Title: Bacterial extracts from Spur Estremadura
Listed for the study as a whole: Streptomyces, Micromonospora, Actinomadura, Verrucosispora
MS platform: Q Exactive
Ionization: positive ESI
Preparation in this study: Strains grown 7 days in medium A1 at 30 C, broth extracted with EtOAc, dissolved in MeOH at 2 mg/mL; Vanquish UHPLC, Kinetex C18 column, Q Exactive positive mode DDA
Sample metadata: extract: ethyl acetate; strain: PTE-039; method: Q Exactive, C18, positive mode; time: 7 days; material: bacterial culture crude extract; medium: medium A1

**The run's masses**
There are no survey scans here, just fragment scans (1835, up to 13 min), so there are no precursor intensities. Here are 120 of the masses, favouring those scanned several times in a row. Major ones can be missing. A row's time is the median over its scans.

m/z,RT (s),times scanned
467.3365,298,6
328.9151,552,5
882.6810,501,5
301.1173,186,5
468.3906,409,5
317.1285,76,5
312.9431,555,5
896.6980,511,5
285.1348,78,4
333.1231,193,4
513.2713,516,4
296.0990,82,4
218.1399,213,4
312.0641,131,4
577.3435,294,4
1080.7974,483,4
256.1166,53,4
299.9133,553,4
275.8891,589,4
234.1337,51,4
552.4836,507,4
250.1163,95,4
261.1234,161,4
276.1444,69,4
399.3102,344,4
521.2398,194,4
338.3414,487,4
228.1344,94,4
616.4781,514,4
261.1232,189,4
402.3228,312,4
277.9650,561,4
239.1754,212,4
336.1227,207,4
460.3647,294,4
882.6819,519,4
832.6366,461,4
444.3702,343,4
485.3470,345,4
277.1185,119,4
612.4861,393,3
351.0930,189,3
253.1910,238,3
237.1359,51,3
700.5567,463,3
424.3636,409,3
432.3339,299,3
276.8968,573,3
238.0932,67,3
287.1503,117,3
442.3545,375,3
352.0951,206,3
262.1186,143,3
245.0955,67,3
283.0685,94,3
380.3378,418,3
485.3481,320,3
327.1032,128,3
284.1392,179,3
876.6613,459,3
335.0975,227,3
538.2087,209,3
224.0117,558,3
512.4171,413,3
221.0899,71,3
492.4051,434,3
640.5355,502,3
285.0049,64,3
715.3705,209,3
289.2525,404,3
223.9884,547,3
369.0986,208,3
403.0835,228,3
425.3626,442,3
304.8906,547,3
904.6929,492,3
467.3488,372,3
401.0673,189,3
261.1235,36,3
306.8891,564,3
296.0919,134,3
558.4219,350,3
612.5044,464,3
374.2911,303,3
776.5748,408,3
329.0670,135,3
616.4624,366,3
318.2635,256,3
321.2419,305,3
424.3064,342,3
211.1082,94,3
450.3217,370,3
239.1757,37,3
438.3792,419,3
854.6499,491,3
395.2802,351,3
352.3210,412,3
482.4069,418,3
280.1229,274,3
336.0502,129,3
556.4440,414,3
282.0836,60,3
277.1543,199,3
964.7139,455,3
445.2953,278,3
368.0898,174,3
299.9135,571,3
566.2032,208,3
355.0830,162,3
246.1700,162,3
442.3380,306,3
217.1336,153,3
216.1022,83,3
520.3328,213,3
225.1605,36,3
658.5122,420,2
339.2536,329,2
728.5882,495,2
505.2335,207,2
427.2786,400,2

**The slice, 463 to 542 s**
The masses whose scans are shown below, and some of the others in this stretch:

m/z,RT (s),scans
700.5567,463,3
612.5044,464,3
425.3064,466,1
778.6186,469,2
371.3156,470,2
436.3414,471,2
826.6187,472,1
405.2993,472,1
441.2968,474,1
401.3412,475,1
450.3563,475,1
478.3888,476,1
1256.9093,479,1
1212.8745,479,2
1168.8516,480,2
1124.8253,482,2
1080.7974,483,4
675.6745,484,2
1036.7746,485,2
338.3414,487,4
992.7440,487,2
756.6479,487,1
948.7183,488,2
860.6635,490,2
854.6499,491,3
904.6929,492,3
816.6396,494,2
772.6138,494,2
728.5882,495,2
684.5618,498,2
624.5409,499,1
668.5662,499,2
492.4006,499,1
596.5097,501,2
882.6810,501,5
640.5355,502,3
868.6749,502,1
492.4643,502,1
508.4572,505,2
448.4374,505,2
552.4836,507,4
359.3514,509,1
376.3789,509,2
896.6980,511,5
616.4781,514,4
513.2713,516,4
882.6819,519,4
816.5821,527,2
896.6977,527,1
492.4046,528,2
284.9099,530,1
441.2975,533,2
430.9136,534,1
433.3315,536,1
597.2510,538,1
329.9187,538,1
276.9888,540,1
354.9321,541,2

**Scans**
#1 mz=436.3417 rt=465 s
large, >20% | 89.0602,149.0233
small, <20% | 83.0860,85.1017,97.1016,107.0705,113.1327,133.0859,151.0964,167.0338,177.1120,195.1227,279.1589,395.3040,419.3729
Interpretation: Ion formula probably C26H46NO4+.
Possible structures for C26H42O4 [M+NH4]+ (probability):
  Octyl decyl phthalate, CCCCCCCCCCOC(=O)c1ccccc1C(=O)OCCCCCCCC, p=0.10
  Dinonyl phthalate, CCCCCCCCCOC(=O)c1ccccc1C(=O)OCCCCCCCCC, p=0.03
  none of these, p=0.87

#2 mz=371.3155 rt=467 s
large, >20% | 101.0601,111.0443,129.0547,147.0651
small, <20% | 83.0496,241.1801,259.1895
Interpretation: [M+H]+ of Di(2-ethylhexyl) adipate (C22H42O4); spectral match. CCCCC(CC)COC(=O)CCCCC(=O)OCC(CC)CCCC

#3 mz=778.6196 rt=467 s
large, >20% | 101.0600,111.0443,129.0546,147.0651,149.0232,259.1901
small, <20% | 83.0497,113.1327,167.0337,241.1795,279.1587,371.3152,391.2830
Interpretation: Ion formula probably C46H84NO8+. This ion alone may not settle the call.

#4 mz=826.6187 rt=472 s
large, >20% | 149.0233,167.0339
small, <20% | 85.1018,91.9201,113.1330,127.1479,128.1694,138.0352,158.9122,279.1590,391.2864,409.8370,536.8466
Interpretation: Tentatively 2-O-(6-methylheptyl) 1-O-nonyl benzene-1,2-dicarboxylate, CCCCCCCCCOC(=O)c1ccccc1C(=O)OCCCCCC(C)C or a related isomer (C25H40O4, [2M+NH4]+). This ion alone may not settle the call.

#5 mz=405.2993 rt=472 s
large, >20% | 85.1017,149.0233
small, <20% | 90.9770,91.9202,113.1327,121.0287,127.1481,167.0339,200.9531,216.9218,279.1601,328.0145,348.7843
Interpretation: Elutes with scan 4, and together they fit one molecule, C25H40O4, as [2M+NH4]+ there and [M+H]+ here. Tentatively 2-O-(6-methylheptyl) 1-O-nonyl benzene-1,2-dicarboxylate, CCCCCCCCCOC(=O)c1ccccc1C(=O)OCCCCCC(C)C or a related isomer (C25H40O4, [M+H]+).

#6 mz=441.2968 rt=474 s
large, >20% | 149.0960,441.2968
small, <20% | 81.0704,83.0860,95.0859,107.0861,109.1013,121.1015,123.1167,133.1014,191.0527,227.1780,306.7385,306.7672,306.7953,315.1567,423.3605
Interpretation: Likely formula C26H42O4 ([M+Na]+, ion C26H42NaO4+).
Possible structures for C26H42O4 [M+Na]+ (probability):
  CCC1C(=O)C2C3CCC(C(C)CCC(=O)O)C3(C)CCC2C2(C)CCC(O)CC12, p=0.09
  Maxacalcitol, C=C1C(=CC=C2CCCC3(C)C2CCC3C(C)OCCC(C)(C)O)CC(O)CC1O, p=0.06
  Diisononyl phthalate, CC(C)CCCCCCOC(=O)c1ccccc1C(=O)OCCCCCCC(C)C, p=0.03
  none of these, p=0.82

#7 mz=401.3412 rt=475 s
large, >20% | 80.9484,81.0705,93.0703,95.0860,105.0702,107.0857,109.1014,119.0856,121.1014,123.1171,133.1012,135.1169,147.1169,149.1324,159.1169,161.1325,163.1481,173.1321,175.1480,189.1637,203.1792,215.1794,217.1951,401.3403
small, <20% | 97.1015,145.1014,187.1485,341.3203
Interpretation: The ion is C27H45O2+. Likely class: Steroids and steroid derivatives.

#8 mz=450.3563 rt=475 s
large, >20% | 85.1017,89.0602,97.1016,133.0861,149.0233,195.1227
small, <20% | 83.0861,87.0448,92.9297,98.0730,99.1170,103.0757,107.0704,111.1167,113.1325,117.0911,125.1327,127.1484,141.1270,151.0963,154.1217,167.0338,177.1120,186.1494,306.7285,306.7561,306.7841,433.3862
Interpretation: Ion formula probably C27H48NO4+.

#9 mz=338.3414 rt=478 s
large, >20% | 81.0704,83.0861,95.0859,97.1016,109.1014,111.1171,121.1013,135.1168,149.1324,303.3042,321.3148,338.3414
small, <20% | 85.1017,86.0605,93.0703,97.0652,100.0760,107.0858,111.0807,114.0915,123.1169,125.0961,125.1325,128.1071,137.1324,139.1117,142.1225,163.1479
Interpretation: The ion is C22H44NO+. Possibly formed in the source.

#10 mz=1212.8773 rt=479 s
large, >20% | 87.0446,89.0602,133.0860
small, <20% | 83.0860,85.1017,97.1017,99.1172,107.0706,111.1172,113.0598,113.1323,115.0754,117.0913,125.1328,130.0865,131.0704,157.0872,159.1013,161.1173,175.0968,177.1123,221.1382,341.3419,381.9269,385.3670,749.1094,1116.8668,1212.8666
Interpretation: Likely formula C60H122O22 ([M+NH4]+, ion C60H126NO22+).
Possible structures for C60H122O22 [M+NH4]+ (probability):
  CCCCCCCCCCCCCCCCCCOCCOCCOCCOCCOCCOCCOCCOCCOCCOCCOCCOCCOCCOCCOCCOCCOCCOCCOCCOCCOCCO, p=0.42
  none of these, p=0.58

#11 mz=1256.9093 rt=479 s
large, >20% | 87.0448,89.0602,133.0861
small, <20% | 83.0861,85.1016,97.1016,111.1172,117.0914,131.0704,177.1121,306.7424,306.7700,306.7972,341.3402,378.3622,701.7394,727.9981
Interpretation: Likely formula C62H126O23 ([M+NH4]+, ion C62H130NO23+).
Possible structures for C62H126O23 [M+NH4]+ (probability):
  CCCCCCCCCCCCCCCCCCOCCOCCOCCOCCOCCOCCOCCOCCOCCOCCOCCOCCOCCOCCOCCOCCOCCOCCOCCOCCOCCOCCO, p=0.41
  none of these, p=0.59

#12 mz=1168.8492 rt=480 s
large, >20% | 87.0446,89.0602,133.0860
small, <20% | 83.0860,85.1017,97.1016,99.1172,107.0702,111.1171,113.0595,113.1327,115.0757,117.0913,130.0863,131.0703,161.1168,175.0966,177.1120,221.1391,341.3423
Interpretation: Tentatively CCCCCCCCCCCCCCCCCCOCCOCCOCCOCCOCCOCCOCCOCCOCCOCCOCCOCCOCCOCCOCCOCCOCCOCCOCCOCCO or a related isomer (C58H118O21, [M+NH4]+).

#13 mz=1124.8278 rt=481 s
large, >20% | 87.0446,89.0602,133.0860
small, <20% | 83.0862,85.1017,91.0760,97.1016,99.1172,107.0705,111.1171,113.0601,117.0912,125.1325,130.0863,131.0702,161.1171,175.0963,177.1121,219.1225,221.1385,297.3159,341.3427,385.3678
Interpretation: Tentatively CCCCCCCCCCCCCCCCCCOCCOCCOCCOCCOCCOCCOCCOCCOCCOCCOCCOCCOCCOCCOCCOCCOCCOCCOCCO or a related isomer (C56H114O20, [M+NH4]+).
Possible structures for C56H114O20 [M+NH4]+ (probability):
  CCCCCCCCCCCCCCCCCCOCCOCCOCCOCCOCCOCCOCCOCCOCCOCCOCCOCCOCCOCCOCCOCCOCCOCCOCCO, p=0.41
  none of these, p=0.59

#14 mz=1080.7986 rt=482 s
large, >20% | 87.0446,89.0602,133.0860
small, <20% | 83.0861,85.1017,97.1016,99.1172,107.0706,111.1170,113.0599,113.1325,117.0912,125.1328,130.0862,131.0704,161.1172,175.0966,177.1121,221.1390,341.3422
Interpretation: Likely formula C54H110O19 ([M+NH4]+, ion C54H114NO19+). Likely class: Organooxygen compounds.
Possible structures for C54H110O19 [M+NH4]+ (probability):
  CCCCCCCCCCCCCCCCCCOCCOCCOCCOCCOCCOCCOCCOCCOCCOCCOCCOCCOCCOCCOCCOCCOCCOCCO, p=0.48
  none of these, p=0.52

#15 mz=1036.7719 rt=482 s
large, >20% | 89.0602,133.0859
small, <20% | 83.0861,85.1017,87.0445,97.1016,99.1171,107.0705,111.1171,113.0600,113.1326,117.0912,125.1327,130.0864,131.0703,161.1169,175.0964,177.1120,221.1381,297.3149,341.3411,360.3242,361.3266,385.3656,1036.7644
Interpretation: Likely formula C52H106O18 ([M+NH4]+, ion C52H110NO18+).
Possible structures for C52H106O18 [M+NH4]+ (probability):
  CCCCCCCCCCCCCCCCCCOCCOCCOCCOCCOCCOCCOCCOCCOCCOCCOCCOCCOCCOCCOCCOCCOCCO, p=0.48
  none of these, p=0.52

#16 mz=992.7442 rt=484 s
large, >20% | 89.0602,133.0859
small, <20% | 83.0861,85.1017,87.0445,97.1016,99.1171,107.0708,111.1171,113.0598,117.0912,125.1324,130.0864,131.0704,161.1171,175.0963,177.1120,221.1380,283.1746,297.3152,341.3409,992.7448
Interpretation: Tentatively CCCCCCCCCCCCCCCCCCOCCOCCOCCOCCOCCOCCOCCOCCOCCOCCOCCOCCOCCOCCOCCOCCO or a related isomer (C50H102O17, [M+NH4]+).

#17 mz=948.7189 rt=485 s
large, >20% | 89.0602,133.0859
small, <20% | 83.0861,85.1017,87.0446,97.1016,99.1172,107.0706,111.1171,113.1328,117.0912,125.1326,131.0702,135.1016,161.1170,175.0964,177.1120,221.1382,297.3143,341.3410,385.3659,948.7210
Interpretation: Likely formula C48H98O16 ([M+NH4]+, ion C48H102NO16+).
Possible structures for C48H98O16 [M+NH4]+ (probability):
  CCCCCCCCCCCCCCCCCCOCCOCCOCCOCCOCCOCCOCCOCCOCCOCCOCCOCCOCCOCCOCCO, p=0.48
  none of these, p=0.52

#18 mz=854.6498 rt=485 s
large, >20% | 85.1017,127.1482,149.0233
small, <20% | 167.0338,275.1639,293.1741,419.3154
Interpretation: Tentatively Diisononyl phthalate, CC(C)CCCCCCOC(=O)c1ccccc1C(=O)OCCCCCCC(C)C or a related isomer (C26H42O4, [2M+NH4]+). This ion alone may not settle the call.

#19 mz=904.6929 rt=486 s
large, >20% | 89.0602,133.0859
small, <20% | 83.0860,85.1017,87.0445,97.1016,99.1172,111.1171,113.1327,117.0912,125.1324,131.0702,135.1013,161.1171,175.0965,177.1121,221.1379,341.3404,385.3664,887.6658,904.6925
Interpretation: Likely formula C46H94O15 ([M+NH4]+, ion C46H98NO15+). Likely class: Organooxygen compounds.
Possible structures for C46H94O15 [M+NH4]+ (probability):
  CCCCCCCCCCCCCCCCCCOCCOCCOCCOCCOCCOCCOCCOCCOCCOCCOCCOCCOCCOCCO, p=0.48
  none of these, p=0.52

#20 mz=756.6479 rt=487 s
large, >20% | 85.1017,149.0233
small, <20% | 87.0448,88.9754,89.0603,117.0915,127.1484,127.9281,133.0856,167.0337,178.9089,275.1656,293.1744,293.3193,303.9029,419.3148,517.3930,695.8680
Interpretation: Small ions: 127.1484 C9H19+, 85.1017 C6H13+. Formula: undetermined. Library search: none.

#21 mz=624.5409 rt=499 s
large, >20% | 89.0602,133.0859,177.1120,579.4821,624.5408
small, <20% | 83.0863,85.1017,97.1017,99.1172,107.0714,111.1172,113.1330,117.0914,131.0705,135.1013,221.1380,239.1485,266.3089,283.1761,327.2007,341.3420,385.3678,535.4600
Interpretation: Likely formula C34H70O8 ([M+NH4]+, ion C34H74NO8+). Likely class: Organooxygen compounds.
Possible structures for C34H70O8 [M+NH4]+ (probability):
  CCCCCCCCCCCCCCCCCCCCOCCOCCOCCOCCOCCOCCOCCO (in silico), p=0.16
  CC(C)CCCC(C)CCCC(C)CCCC(C)CCOCCOCCOCCOCCOCCOCCOCCO, p=0.06
  none of these, p=0.78

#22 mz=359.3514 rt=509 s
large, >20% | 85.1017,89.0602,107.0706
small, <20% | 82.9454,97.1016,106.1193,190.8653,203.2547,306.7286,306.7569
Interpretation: Likely formula C22H46O3 ([M+H]+, ion C22H47O3+).
Possible structures for C22H46O3 [M+H]+ (probability):
  2-(2-octadecoxyethoxy)ethanol, CCCCCCCCCCCCCCCCCCOCCOCCO, p=0.42
  2-[2-(16-methylheptadecoxy)ethoxy]ethanol, CC(C)CCCCCCCCCCCCCCCOCCOCCO, p=0.06
  none of these, p=0.52

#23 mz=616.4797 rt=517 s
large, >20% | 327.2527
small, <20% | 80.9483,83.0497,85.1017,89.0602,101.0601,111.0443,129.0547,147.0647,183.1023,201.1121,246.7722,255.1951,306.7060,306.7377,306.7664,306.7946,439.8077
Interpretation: Likely formula C34H62O8 ([M+NH4]+, ion C34H66NO8+). Likely class: Fatty Acyls.

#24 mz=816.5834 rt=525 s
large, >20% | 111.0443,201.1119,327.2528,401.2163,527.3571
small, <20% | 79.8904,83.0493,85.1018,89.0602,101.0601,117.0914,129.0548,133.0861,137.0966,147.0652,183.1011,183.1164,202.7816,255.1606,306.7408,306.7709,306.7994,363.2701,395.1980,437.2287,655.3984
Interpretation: Likely formula C44H78O12 ([M+NH4]+, ion C44H82NO12+).

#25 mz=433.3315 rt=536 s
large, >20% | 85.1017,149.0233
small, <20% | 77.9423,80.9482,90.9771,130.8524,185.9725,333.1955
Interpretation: Likely formula C27H44O4 ([M+H]+, ion C27H45O4+).

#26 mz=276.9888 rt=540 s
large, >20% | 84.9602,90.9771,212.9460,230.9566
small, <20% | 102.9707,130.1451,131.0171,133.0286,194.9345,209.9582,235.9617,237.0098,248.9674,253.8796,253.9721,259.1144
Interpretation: Likely inorganic or metal-containing ion.

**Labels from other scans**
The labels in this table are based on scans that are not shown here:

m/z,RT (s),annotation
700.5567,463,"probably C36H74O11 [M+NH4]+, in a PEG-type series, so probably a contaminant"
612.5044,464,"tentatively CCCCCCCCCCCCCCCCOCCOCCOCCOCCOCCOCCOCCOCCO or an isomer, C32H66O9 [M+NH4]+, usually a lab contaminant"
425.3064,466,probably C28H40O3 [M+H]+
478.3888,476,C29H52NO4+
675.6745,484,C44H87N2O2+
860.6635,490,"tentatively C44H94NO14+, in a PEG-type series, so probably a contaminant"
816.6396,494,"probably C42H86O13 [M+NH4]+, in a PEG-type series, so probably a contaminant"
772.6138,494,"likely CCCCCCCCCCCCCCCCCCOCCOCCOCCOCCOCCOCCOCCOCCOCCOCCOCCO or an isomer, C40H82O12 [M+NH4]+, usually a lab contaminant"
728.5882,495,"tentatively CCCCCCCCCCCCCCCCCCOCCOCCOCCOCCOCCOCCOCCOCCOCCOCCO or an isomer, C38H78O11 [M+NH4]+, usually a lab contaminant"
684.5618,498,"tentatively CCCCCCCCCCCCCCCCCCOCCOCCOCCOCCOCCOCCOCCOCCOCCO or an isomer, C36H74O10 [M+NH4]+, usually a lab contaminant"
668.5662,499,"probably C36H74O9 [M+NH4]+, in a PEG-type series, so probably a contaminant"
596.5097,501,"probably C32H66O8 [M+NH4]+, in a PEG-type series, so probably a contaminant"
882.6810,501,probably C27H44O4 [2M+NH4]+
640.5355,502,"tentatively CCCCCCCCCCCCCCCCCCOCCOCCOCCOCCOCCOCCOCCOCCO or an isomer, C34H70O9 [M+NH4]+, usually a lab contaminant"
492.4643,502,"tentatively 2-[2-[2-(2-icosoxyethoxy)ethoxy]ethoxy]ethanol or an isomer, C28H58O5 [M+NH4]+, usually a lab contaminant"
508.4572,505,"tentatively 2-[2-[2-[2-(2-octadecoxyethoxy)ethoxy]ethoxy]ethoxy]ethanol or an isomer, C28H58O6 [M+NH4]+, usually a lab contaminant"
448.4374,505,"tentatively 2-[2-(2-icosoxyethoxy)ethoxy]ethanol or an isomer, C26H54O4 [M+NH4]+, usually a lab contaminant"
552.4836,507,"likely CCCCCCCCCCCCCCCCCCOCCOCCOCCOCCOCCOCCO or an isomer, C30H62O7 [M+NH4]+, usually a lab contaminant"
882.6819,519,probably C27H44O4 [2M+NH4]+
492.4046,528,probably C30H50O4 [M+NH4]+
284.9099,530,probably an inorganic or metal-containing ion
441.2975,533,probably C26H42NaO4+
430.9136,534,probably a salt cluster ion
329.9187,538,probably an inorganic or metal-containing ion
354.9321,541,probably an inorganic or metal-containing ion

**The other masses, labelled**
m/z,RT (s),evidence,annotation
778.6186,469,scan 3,tentatively C46H84NO8+
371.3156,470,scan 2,"putatively Di(2-ethylhexyl) adipate, C22H42O4 [M+H]+, usually a lab contaminant"
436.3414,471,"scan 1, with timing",probably [M+NH4]+ of the molecule that gives 441.2968 (C26H42O4)
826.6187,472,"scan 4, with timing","probably [2M+NH4]+ of the molecule that gives 405.2993 (C25H40O4), usually a lab contaminant"
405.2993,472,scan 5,"tentatively 2-O-(6-methylheptyl) 1-O-nonyl benzene-1,2-dicarboxylate or an isomer, C25H40O4 [M+H]+, usually a lab contaminant"
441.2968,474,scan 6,probably C26H42O4 [M+Na]+
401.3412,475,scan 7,C27H45O2+
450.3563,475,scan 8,tentatively C27H48NO4+
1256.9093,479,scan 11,probably C62H126O23 [M+NH4]+
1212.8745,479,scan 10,probably C60H122O22 [M+NH4]+
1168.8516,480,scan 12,"tentatively CCCCCCCCCCCCCCCCCCOCCOCCOCCOCCOCCOCCOCCOCCOCCOCCOCCOCCOCCOCCOCCOCCOCCOCCOCCOCCO or an isomer, C58H118O21 [M+NH4]+, usually a lab contaminant"
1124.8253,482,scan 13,"tentatively CCCCCCCCCCCCCCCCCCOCCOCCOCCOCCOCCOCCOCCOCCOCCOCCOCCOCCOCCOCCOCCOCCOCCOCCOCCO or an isomer, C56H114O20 [M+NH4]+, usually a lab contaminant"
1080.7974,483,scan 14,probably C54H110O19 [M+NH4]+
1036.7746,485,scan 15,probably C52H106O18 [M+NH4]+
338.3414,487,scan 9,C22H44NO+
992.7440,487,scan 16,"tentatively CCCCCCCCCCCCCCCCCCOCCOCCOCCOCCOCCOCCOCCOCCOCCOCCOCCOCCOCCOCCOCCOCCO or an isomer, C50H102O17 [M+NH4]+, usually a lab contaminant"
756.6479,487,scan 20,not assigned
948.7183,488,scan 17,"probably C48H98O16 [M+NH4]+, in a PEG-type series, so probably a contaminant"
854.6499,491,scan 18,"tentatively Diisononyl phthalate or an isomer, C26H42O4 [2M+NH4]+, usually a lab contaminant"
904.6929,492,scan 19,"probably C46H94O15 [M+NH4]+, in a PEG-type series, so probably a contaminant"
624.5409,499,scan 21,"probably C34H70O8 [M+NH4]+, in a PEG-type series, so probably a contaminant"
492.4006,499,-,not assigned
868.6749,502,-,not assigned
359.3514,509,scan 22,probably C22H46O3 [M+H]+
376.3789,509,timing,probably [M+NH4]+ of the molecule that gives 359.3514 (C22H46O3)
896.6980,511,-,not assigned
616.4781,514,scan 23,probably C34H62O8 [M+NH4]+
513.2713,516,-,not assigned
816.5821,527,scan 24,probably C44H78O12 [M+NH4]+
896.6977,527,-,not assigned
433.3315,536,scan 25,probably C27H44O4 [M+H]+
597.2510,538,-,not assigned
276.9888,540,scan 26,probably an inorganic or metal-containing ion

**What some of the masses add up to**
- At 472 s, 2 masses probably come from one molecule, tentatively 2-O-(6-methylheptyl) 1-O-nonyl benzene-1,2-dicarboxylate or an isomer (C25H40O4), usually a lab contaminant: 405.2993 [M+H]+ and 826.6187 [2M+NH4]+.
- At 474 s, 2 masses probably come from one molecule, C26H42O4: 441.2968 [M+Na]+ and 436.3414 [M+NH4]+.
- At 509 s, 2 masses probably come from one molecule, C22H46O3: 359.3514 [M+H]+ and 376.3789 [M+NH4]+.